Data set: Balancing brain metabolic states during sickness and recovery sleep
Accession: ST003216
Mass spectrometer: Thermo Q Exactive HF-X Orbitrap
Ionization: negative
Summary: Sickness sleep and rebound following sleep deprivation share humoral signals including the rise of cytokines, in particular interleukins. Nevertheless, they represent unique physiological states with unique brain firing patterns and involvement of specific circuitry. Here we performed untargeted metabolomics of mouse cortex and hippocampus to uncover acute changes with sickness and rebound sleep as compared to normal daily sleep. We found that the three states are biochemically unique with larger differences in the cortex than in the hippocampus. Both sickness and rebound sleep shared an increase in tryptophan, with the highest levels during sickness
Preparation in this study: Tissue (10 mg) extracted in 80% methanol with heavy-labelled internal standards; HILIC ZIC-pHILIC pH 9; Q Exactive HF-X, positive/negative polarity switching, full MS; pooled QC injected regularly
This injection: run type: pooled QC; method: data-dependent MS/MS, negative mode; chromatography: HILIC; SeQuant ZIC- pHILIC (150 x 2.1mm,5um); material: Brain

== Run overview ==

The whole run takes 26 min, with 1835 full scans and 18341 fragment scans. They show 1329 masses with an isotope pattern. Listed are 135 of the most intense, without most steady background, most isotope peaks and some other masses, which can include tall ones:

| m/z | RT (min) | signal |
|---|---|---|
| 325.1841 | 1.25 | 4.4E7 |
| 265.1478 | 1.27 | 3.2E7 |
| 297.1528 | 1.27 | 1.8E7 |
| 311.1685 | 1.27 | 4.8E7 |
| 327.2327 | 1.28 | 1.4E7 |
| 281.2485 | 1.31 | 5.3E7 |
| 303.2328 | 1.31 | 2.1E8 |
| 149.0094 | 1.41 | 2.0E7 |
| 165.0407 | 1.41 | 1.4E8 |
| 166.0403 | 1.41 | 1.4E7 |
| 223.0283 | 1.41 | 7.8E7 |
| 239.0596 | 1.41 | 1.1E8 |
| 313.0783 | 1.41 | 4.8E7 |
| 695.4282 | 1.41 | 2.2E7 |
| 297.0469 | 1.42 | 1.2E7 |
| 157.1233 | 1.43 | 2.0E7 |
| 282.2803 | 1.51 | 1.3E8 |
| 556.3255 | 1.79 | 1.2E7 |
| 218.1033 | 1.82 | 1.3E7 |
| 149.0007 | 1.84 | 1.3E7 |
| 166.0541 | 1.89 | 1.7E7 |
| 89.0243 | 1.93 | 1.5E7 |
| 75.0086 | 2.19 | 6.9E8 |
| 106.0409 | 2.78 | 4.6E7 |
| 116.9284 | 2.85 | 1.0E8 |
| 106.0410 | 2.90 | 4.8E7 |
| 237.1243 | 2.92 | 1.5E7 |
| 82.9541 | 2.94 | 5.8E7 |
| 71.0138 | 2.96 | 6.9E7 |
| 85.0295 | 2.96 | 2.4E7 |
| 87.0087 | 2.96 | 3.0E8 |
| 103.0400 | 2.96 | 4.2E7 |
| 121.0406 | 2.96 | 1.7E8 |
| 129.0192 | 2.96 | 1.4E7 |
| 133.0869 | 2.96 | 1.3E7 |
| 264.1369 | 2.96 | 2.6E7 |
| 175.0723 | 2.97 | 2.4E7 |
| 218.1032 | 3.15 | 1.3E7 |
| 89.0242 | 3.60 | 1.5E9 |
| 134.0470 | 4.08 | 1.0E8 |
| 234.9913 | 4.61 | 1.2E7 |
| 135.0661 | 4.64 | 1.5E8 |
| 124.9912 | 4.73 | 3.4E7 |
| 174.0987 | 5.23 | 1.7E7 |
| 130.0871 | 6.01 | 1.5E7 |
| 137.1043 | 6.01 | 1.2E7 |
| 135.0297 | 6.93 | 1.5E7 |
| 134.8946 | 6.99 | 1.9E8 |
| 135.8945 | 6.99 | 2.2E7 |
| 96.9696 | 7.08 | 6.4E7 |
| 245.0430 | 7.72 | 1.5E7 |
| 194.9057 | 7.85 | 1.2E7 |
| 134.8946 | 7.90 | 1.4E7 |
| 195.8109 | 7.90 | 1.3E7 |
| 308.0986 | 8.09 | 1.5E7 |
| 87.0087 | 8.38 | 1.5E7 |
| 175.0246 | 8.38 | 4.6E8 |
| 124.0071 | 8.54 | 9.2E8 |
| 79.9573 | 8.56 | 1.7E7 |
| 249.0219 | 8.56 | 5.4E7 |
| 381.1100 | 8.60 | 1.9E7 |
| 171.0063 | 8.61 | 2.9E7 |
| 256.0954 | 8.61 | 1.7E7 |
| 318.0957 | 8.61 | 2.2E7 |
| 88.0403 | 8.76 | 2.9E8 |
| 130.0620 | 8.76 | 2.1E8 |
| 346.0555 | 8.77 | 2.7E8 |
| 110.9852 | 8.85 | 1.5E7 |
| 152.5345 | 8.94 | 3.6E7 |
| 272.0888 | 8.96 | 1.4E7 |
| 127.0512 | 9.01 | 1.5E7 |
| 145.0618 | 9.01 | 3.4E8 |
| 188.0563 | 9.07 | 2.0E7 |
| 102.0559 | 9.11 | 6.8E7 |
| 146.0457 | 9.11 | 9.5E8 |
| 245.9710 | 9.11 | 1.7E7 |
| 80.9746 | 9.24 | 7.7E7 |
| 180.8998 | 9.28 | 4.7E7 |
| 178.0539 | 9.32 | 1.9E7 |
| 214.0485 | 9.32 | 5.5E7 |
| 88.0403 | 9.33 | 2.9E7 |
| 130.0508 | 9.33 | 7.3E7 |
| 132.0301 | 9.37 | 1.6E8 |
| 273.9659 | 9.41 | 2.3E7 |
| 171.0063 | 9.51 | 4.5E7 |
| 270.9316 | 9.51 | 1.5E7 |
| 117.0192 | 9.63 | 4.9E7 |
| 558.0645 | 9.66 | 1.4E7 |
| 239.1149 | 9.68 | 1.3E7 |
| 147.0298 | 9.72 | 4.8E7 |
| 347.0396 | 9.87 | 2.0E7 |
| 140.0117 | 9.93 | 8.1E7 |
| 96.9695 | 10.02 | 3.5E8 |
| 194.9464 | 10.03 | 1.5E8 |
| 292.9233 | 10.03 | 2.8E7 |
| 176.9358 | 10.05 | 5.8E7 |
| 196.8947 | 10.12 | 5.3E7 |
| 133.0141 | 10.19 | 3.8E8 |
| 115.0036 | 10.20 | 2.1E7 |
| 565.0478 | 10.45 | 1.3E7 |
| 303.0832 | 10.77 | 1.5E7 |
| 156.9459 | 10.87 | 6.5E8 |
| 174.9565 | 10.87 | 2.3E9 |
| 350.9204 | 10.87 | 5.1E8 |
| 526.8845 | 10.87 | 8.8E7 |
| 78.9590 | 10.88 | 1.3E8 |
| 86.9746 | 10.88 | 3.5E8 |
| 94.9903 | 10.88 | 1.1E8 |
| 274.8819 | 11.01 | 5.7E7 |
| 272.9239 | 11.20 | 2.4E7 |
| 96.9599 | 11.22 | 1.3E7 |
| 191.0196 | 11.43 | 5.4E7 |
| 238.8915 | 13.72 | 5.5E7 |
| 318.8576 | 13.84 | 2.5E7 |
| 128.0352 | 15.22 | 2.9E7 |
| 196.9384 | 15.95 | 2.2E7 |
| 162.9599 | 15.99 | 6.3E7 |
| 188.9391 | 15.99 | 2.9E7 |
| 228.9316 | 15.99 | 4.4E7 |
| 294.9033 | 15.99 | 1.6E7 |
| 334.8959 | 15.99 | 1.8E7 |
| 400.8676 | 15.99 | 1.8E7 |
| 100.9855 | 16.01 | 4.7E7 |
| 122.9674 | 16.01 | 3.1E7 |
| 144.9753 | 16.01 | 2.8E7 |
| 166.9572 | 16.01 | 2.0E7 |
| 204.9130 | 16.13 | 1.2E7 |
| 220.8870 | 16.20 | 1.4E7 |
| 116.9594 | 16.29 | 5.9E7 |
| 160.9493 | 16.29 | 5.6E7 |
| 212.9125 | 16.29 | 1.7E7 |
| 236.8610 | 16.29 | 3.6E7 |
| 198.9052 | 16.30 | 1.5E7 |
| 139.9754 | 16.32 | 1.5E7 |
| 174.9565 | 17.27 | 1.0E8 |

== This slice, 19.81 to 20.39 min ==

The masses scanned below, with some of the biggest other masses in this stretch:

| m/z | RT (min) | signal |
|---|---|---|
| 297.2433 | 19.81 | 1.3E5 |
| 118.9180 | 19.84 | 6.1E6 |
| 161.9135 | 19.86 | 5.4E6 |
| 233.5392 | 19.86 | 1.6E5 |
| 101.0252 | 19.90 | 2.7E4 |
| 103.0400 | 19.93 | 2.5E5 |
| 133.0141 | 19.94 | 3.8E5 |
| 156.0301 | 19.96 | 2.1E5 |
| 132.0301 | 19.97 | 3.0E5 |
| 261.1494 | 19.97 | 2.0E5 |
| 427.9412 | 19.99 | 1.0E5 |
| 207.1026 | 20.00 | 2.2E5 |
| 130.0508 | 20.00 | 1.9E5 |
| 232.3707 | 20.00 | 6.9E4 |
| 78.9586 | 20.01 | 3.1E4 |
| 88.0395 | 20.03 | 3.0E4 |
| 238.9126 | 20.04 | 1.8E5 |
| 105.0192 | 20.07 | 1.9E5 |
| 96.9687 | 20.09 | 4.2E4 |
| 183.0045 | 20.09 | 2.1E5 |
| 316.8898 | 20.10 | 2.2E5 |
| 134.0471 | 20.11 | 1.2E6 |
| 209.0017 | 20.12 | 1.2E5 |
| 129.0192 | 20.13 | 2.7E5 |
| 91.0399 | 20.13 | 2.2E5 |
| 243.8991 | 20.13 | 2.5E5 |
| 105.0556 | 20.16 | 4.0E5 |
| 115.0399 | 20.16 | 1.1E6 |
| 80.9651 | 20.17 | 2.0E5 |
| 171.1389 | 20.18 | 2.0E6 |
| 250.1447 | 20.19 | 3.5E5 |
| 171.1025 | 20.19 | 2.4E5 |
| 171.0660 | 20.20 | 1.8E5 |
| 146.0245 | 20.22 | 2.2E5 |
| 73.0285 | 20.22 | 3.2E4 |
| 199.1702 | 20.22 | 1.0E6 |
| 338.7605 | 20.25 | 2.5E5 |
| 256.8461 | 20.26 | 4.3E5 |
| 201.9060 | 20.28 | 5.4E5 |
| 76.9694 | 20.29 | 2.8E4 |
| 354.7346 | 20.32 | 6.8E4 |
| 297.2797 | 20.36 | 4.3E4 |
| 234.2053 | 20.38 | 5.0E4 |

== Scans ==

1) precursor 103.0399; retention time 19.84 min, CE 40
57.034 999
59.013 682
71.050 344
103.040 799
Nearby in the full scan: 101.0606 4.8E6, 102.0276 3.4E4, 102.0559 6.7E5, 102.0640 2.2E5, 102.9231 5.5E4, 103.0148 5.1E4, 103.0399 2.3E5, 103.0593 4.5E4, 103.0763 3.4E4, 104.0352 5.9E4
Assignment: Peaks explained: 59.013 C2H3O2-, 57.034 C3H5O-. Ion formula C4H7O3-; adduct and structure open. Confidence 1.00.

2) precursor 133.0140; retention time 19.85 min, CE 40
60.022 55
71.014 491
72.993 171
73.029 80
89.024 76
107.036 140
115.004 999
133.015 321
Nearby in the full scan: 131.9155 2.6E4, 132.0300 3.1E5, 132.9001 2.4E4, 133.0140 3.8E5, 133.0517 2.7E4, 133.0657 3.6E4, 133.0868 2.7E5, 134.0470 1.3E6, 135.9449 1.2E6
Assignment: Assigned product ions: 115.004 C4H3O4-, 71.014 C3H3O2-. Ion formula C4H5O5-; adduct and structure open. Confidence 1.00.

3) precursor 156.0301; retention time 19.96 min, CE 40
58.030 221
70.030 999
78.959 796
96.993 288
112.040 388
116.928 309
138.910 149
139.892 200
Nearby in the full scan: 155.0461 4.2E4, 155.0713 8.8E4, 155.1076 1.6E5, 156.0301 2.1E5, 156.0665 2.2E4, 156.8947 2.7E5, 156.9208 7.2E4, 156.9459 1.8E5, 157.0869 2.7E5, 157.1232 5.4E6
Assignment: Assigned product ions: 112.040 C5H6NO2-, 96.993 C4HO3-, 70.030 C3H4NO-. Ion formula C6H6NO4-; adduct and structure open. Confidence 0.97.

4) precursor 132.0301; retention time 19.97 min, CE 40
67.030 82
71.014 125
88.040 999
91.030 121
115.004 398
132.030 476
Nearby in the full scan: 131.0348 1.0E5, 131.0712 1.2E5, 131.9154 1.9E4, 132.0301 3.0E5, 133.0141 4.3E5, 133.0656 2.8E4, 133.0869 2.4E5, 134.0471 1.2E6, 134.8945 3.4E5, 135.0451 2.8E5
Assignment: Ion formula C4H6NO4-; adduct and structure open. Confidence 1.00. Likely class: Carboxylic acids and derivatives.

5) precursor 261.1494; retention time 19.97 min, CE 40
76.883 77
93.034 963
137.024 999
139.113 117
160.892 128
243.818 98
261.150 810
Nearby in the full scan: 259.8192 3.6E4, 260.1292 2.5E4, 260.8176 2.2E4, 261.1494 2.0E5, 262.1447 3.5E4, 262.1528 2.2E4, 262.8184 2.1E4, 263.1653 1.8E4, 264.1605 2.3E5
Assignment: Fragment formulas: 139.113 C9H15O-, 137.024 C7H5O3-, 93.034 C6H5O-. [M-H]- of C16H22O3; a weak lead is Homosalate, CC1CC(OC(=O)c2ccccc2O)CC(C)(C)C1 or something close to it. Confidence 0.52. Likely class: Benzene and substituted derivatives.
Ranked candidates for C16H22O3 [M-H]-:
  46% Homosalate, CC1CC(OC(=O)c2ccccc2O)CC(C)(C)C1
  54% none of these

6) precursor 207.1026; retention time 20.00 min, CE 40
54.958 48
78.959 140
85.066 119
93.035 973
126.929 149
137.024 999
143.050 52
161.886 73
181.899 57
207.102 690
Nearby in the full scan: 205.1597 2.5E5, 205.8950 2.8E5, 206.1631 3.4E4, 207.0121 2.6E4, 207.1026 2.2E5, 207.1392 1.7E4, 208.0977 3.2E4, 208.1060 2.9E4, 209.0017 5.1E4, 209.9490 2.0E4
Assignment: Peaks explained: 143.050 C10H7O-, 137.024 C7H5O3-, 93.035 C6H5O-, 85.066 C5H9O-. C12H15O3-; most likely C12H16O3 as [M-H]-. No structure assigned. Confidence 0.99. Likely class: Benzene and substituted derivatives.
Ranked candidates for C12H16O3 [M-H]-:
  35% Isoamyl salicylate, CC(C)CCOC(=O)c1ccccc1O
  21% Amyl salicylate, CCCCCOC(=O)c1ccccc1O
  4% 2-methylbutyl 2-hydroxybenzoate, CCC(C)COC(=O)c1ccccc1O
  40% none of these

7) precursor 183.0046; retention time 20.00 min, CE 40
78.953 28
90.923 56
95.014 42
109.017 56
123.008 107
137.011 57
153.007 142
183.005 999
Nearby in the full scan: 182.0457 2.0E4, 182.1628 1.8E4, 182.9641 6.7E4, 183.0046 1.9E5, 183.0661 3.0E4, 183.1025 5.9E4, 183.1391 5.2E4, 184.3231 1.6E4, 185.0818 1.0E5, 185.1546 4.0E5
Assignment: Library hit: 2,4-Dinitrophenol; C6H4N2O5; [M-H]-; O=[N+]([O-])c1ccc(O)c([N+](=O)[O-])c1.

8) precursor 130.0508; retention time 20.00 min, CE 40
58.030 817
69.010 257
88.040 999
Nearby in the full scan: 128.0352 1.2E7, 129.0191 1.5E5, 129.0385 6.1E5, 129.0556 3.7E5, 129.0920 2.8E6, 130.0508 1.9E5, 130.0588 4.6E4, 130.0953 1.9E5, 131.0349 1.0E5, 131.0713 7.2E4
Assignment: Ion formula C5H8NO3-; adduct and structure open. Confidence 1.00. Likely class: Carboxylic acids and derivatives.

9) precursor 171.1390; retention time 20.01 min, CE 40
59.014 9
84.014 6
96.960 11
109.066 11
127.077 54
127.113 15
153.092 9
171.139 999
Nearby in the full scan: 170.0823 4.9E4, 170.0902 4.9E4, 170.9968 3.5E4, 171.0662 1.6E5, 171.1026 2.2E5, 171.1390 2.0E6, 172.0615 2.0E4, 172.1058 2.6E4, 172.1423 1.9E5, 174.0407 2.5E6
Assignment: Fragments: 127.113 C8H15O-, 127.077 C7H11O2-, 109.066 C7H9O-. C10H19O2-; most likely C10H20O2 as [M-H]-. No structure assigned. Confidence 0.94.

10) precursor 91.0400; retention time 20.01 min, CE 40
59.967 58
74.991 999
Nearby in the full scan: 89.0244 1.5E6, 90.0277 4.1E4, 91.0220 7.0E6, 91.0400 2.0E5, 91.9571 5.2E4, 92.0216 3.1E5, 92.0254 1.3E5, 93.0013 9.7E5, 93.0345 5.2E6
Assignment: Ion formula probably C3H7O3-. This ion alone may not settle the call. Much of the strong signal is not assigned to this ion. The spectrum may be mixed.

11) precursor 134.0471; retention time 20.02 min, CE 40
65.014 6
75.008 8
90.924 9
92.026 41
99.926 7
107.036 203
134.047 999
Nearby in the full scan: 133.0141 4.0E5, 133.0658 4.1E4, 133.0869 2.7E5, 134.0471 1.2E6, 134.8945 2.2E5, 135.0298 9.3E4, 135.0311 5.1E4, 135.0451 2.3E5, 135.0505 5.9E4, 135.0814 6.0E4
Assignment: Fragment formulas: 107.036 C4H3N4-, 92.026 C4H2N3-. Ion formula C5H4N5-; adduct and structure open. Confidence 1.00.

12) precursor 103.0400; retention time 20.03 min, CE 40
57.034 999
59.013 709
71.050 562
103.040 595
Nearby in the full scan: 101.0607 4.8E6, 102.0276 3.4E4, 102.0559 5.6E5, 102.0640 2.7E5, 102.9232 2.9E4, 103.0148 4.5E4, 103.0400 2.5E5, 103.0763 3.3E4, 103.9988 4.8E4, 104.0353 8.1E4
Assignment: Ion formula C4H7O3-; adduct and structure open. Confidence 1.00.

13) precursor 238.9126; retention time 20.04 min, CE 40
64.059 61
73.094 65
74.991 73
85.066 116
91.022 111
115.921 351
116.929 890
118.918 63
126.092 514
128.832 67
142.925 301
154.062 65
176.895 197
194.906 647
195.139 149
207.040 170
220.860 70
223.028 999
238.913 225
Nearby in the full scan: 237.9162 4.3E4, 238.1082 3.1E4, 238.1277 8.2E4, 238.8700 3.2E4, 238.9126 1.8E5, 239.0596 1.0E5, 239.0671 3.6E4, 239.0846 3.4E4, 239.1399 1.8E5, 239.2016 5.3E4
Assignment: No annotation. The spectrum may be mixed.

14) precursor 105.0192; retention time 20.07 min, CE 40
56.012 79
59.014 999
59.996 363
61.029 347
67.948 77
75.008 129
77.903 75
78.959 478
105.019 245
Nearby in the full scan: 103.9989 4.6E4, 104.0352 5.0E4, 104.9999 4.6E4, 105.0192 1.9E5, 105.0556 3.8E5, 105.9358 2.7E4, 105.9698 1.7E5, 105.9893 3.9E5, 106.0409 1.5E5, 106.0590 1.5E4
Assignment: Assigned product ions: 61.029 C2H5O2-, 59.014 C2H3O2-. Ion formula C3H5O4-; adduct and structure open. Confidence 0.98.

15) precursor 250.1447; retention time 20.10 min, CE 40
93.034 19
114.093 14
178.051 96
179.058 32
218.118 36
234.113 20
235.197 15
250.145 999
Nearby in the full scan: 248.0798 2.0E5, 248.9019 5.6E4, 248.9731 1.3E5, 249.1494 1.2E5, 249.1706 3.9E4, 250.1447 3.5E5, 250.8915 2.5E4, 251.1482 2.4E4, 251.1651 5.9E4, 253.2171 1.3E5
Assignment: Fragments: 234.113 C13H16NO3-, 218.118 C13H16NO2-, 178.051 C9H8NO3-, 93.034 C6H5O-. C14H20NO3-; most likely C14H21NO3 as [M-H]-. No structure assigned. Confidence 0.93.

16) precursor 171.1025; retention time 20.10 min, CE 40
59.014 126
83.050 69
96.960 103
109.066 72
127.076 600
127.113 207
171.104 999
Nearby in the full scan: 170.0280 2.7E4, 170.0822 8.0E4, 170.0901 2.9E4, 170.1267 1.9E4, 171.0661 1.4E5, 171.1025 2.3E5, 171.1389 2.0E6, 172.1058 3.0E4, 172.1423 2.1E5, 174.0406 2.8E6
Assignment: Fragment formulas: 127.113 C8H15O-, 127.076 C7H11O2-, 109.066 C7H9O-, 59.014 C2H3O2-. Ion formula C9H15O3-; adduct and structure open. Confidence 0.99.

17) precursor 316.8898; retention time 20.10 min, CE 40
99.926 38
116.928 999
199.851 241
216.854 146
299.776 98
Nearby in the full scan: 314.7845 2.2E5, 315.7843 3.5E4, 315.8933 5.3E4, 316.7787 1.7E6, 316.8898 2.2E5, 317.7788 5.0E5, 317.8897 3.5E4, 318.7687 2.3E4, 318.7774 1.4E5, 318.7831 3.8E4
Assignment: Reads as inorganic or metal-containing ion. Confidence 0.80. The spectrum may be mixed.

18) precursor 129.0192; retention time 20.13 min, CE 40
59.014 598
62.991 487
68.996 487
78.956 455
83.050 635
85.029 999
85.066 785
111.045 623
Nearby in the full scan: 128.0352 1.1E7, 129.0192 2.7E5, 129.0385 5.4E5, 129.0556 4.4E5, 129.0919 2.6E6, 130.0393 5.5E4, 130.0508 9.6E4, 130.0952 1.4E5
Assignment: Fragment formulas: 85.029 C4H5O2-, 59.014 C2H3O2-. Ion formula C5H5O4-; adduct and structure open. The spectrum may be mixed.

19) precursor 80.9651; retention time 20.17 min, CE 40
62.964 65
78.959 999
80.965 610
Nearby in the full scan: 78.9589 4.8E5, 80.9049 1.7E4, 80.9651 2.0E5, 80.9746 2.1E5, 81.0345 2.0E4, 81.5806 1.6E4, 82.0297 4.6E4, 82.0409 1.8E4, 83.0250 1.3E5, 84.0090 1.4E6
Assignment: Reads as inorganic or metal-containing ion. Confidence 0.65. The spectrum may be mixed.

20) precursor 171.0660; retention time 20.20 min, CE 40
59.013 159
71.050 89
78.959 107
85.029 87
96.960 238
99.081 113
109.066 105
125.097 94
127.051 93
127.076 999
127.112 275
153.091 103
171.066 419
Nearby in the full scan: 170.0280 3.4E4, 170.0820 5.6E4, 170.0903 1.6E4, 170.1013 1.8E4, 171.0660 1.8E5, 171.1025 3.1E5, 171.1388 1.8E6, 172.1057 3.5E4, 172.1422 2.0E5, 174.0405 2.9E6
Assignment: Peaks explained: 127.076 C7H11O2-, 99.081 C6H11O-, 59.013 C2H3O2-. Ion formula C8H11O4-; adduct and structure open. Confidence 0.96.

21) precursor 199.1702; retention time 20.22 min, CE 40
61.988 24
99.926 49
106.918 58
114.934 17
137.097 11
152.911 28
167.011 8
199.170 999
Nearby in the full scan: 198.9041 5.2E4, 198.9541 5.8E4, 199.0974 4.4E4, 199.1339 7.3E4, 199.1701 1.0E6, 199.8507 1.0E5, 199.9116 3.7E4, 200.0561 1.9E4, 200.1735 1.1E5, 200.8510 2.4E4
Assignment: Ion formula C12H23O2-; adduct and structure open.

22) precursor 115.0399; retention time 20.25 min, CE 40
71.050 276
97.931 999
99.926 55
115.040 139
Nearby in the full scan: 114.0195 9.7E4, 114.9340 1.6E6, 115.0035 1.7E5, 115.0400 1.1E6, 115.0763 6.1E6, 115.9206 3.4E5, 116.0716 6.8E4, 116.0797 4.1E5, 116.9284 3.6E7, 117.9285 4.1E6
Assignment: C5H7O3-; most likely C5H8O3 as [M-H]-. No structure assigned. The spectrum may be mixed.

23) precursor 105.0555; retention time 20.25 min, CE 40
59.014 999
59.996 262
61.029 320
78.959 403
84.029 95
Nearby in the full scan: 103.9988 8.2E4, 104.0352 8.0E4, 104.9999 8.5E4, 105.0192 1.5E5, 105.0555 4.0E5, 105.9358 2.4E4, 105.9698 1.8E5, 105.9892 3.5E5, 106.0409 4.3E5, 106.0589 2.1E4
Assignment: Assigned ions: 61.029 C2H5O2-, 59.014 C2H3O2-. [M-H]- of C4H10O3; a weak lead is Diethylene glycol, OCCOCCO or something close to it. Confidence 0.51. Likely class: Organooxygen compounds.
Ranked candidates for C4H10O3 [M-H]-:
  47% Diethylene glycol, OCCOCCO
  53% none of these

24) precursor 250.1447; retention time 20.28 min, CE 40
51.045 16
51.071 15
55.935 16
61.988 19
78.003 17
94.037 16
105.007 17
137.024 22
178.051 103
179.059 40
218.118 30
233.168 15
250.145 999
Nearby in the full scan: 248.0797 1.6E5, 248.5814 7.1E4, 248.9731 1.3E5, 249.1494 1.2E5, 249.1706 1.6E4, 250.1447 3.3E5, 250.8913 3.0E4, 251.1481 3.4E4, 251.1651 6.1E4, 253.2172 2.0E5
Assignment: Assigned product ions: 218.118 C13H16NO2-, 178.051 C9H8NO3-, 137.024 C7H5O3-. Ion formula probably C14H20NO3-. Confidence 0.81.

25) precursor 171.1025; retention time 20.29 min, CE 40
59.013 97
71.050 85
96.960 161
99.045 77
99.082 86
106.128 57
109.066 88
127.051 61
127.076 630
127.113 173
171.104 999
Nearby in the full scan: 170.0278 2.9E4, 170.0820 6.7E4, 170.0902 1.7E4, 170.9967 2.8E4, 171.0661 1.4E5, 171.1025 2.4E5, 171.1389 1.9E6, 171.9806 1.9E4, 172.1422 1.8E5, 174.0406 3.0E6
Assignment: Ion formula probably C9H15O3-. This scan alone may not settle the call. Confidence 0.88. The spectrum may be mixed.

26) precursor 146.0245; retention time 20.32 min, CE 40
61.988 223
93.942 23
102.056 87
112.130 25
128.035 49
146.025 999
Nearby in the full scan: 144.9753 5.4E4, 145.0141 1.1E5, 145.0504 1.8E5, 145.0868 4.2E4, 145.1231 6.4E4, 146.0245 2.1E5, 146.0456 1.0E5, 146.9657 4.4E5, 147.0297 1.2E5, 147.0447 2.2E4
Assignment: Unassigned.

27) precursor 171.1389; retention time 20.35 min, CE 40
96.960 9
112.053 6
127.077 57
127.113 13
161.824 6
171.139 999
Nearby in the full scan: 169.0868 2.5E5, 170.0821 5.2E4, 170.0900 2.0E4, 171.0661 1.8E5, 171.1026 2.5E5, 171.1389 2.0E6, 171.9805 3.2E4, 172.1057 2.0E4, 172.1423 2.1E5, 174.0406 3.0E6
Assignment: C10H19O2-; most likely C10H20O2 as [M-H]-. No structure assigned. Confidence 0.87.

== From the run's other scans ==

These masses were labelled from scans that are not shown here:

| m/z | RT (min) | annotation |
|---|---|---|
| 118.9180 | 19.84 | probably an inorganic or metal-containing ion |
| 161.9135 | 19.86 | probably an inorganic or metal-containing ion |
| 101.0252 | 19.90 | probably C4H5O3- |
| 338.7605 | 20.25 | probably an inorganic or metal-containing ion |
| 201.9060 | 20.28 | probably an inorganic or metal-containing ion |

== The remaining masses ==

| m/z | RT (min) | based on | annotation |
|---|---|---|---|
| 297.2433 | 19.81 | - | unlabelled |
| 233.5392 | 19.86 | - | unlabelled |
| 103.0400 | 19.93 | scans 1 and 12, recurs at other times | C4H7O3- (perhaps background, or a peak's tail) |
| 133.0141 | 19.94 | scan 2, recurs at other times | C4H5O5- (perhaps background, or a peak's tail) |
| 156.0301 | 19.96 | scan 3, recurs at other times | C6H6NO4- (perhaps background, or a peak's tail) |
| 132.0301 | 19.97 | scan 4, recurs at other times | C4H6NO4- (perhaps background, or a peak's tail) |
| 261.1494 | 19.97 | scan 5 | tentatively Homosalate or an isomer, C16H22O3 [M-H]-, usually a lab contaminant |
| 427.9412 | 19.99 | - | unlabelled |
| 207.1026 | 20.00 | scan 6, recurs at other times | probably C12H16O3 [M-H]- (perhaps background, or a peak's tail) |
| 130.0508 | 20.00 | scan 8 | C5H8NO3- |
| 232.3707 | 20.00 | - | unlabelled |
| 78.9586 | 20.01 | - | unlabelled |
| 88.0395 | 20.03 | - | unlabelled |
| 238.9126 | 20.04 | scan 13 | unlabelled |
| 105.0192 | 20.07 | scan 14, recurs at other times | C3H5O4- (perhaps background, or a peak's tail) |
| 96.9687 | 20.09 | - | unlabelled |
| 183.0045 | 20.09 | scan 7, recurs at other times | putatively 2,4-Dinitrophenol, C6H4N2O5 [M-H]- (perhaps background, or a peak's tail) |
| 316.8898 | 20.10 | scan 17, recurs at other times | probably an inorganic or metal-containing ion (perhaps background, or a peak's tail) |
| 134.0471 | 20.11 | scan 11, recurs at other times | C5H4N5- (perhaps background, or a peak's tail) |
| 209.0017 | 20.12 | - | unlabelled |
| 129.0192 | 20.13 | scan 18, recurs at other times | probably C5H5O4- (the spectrum may be mixed) (perhaps background, or a peak's tail) |
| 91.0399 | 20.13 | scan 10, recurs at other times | tentatively C3H7O3- (the spectrum may be mixed) (perhaps background, or a peak's tail) |
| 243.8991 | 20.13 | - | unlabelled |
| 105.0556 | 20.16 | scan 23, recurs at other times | tentatively Diethylene glycol or an isomer, C4H10O3 [M-H]-, usually a lab contaminant (perhaps background, or a peak's tail) |
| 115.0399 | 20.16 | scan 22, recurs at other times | probably C5H8O3 [M-H]- (the spectrum may be mixed) (perhaps background, or a peak's tail) |
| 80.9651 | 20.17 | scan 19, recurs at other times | probably an inorganic or metal-containing ion (perhaps background, or a peak's tail) |
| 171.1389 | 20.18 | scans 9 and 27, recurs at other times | probably C10H20O2 [M-H]- (perhaps background, or a peak's tail) |
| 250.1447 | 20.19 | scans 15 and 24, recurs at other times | probably C14H21NO3 [M-H]- (perhaps background, or a peak's tail) |
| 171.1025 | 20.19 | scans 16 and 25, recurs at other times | C9H15O3- (perhaps background, or a peak's tail) |
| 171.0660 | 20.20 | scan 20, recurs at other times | C8H11O4- (perhaps background, or a peak's tail) |
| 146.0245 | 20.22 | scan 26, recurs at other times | unlabelled (perhaps background, or a peak's tail) |
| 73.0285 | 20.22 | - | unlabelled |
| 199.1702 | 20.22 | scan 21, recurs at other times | probably C12H23O2- (perhaps background, or a peak's tail) |
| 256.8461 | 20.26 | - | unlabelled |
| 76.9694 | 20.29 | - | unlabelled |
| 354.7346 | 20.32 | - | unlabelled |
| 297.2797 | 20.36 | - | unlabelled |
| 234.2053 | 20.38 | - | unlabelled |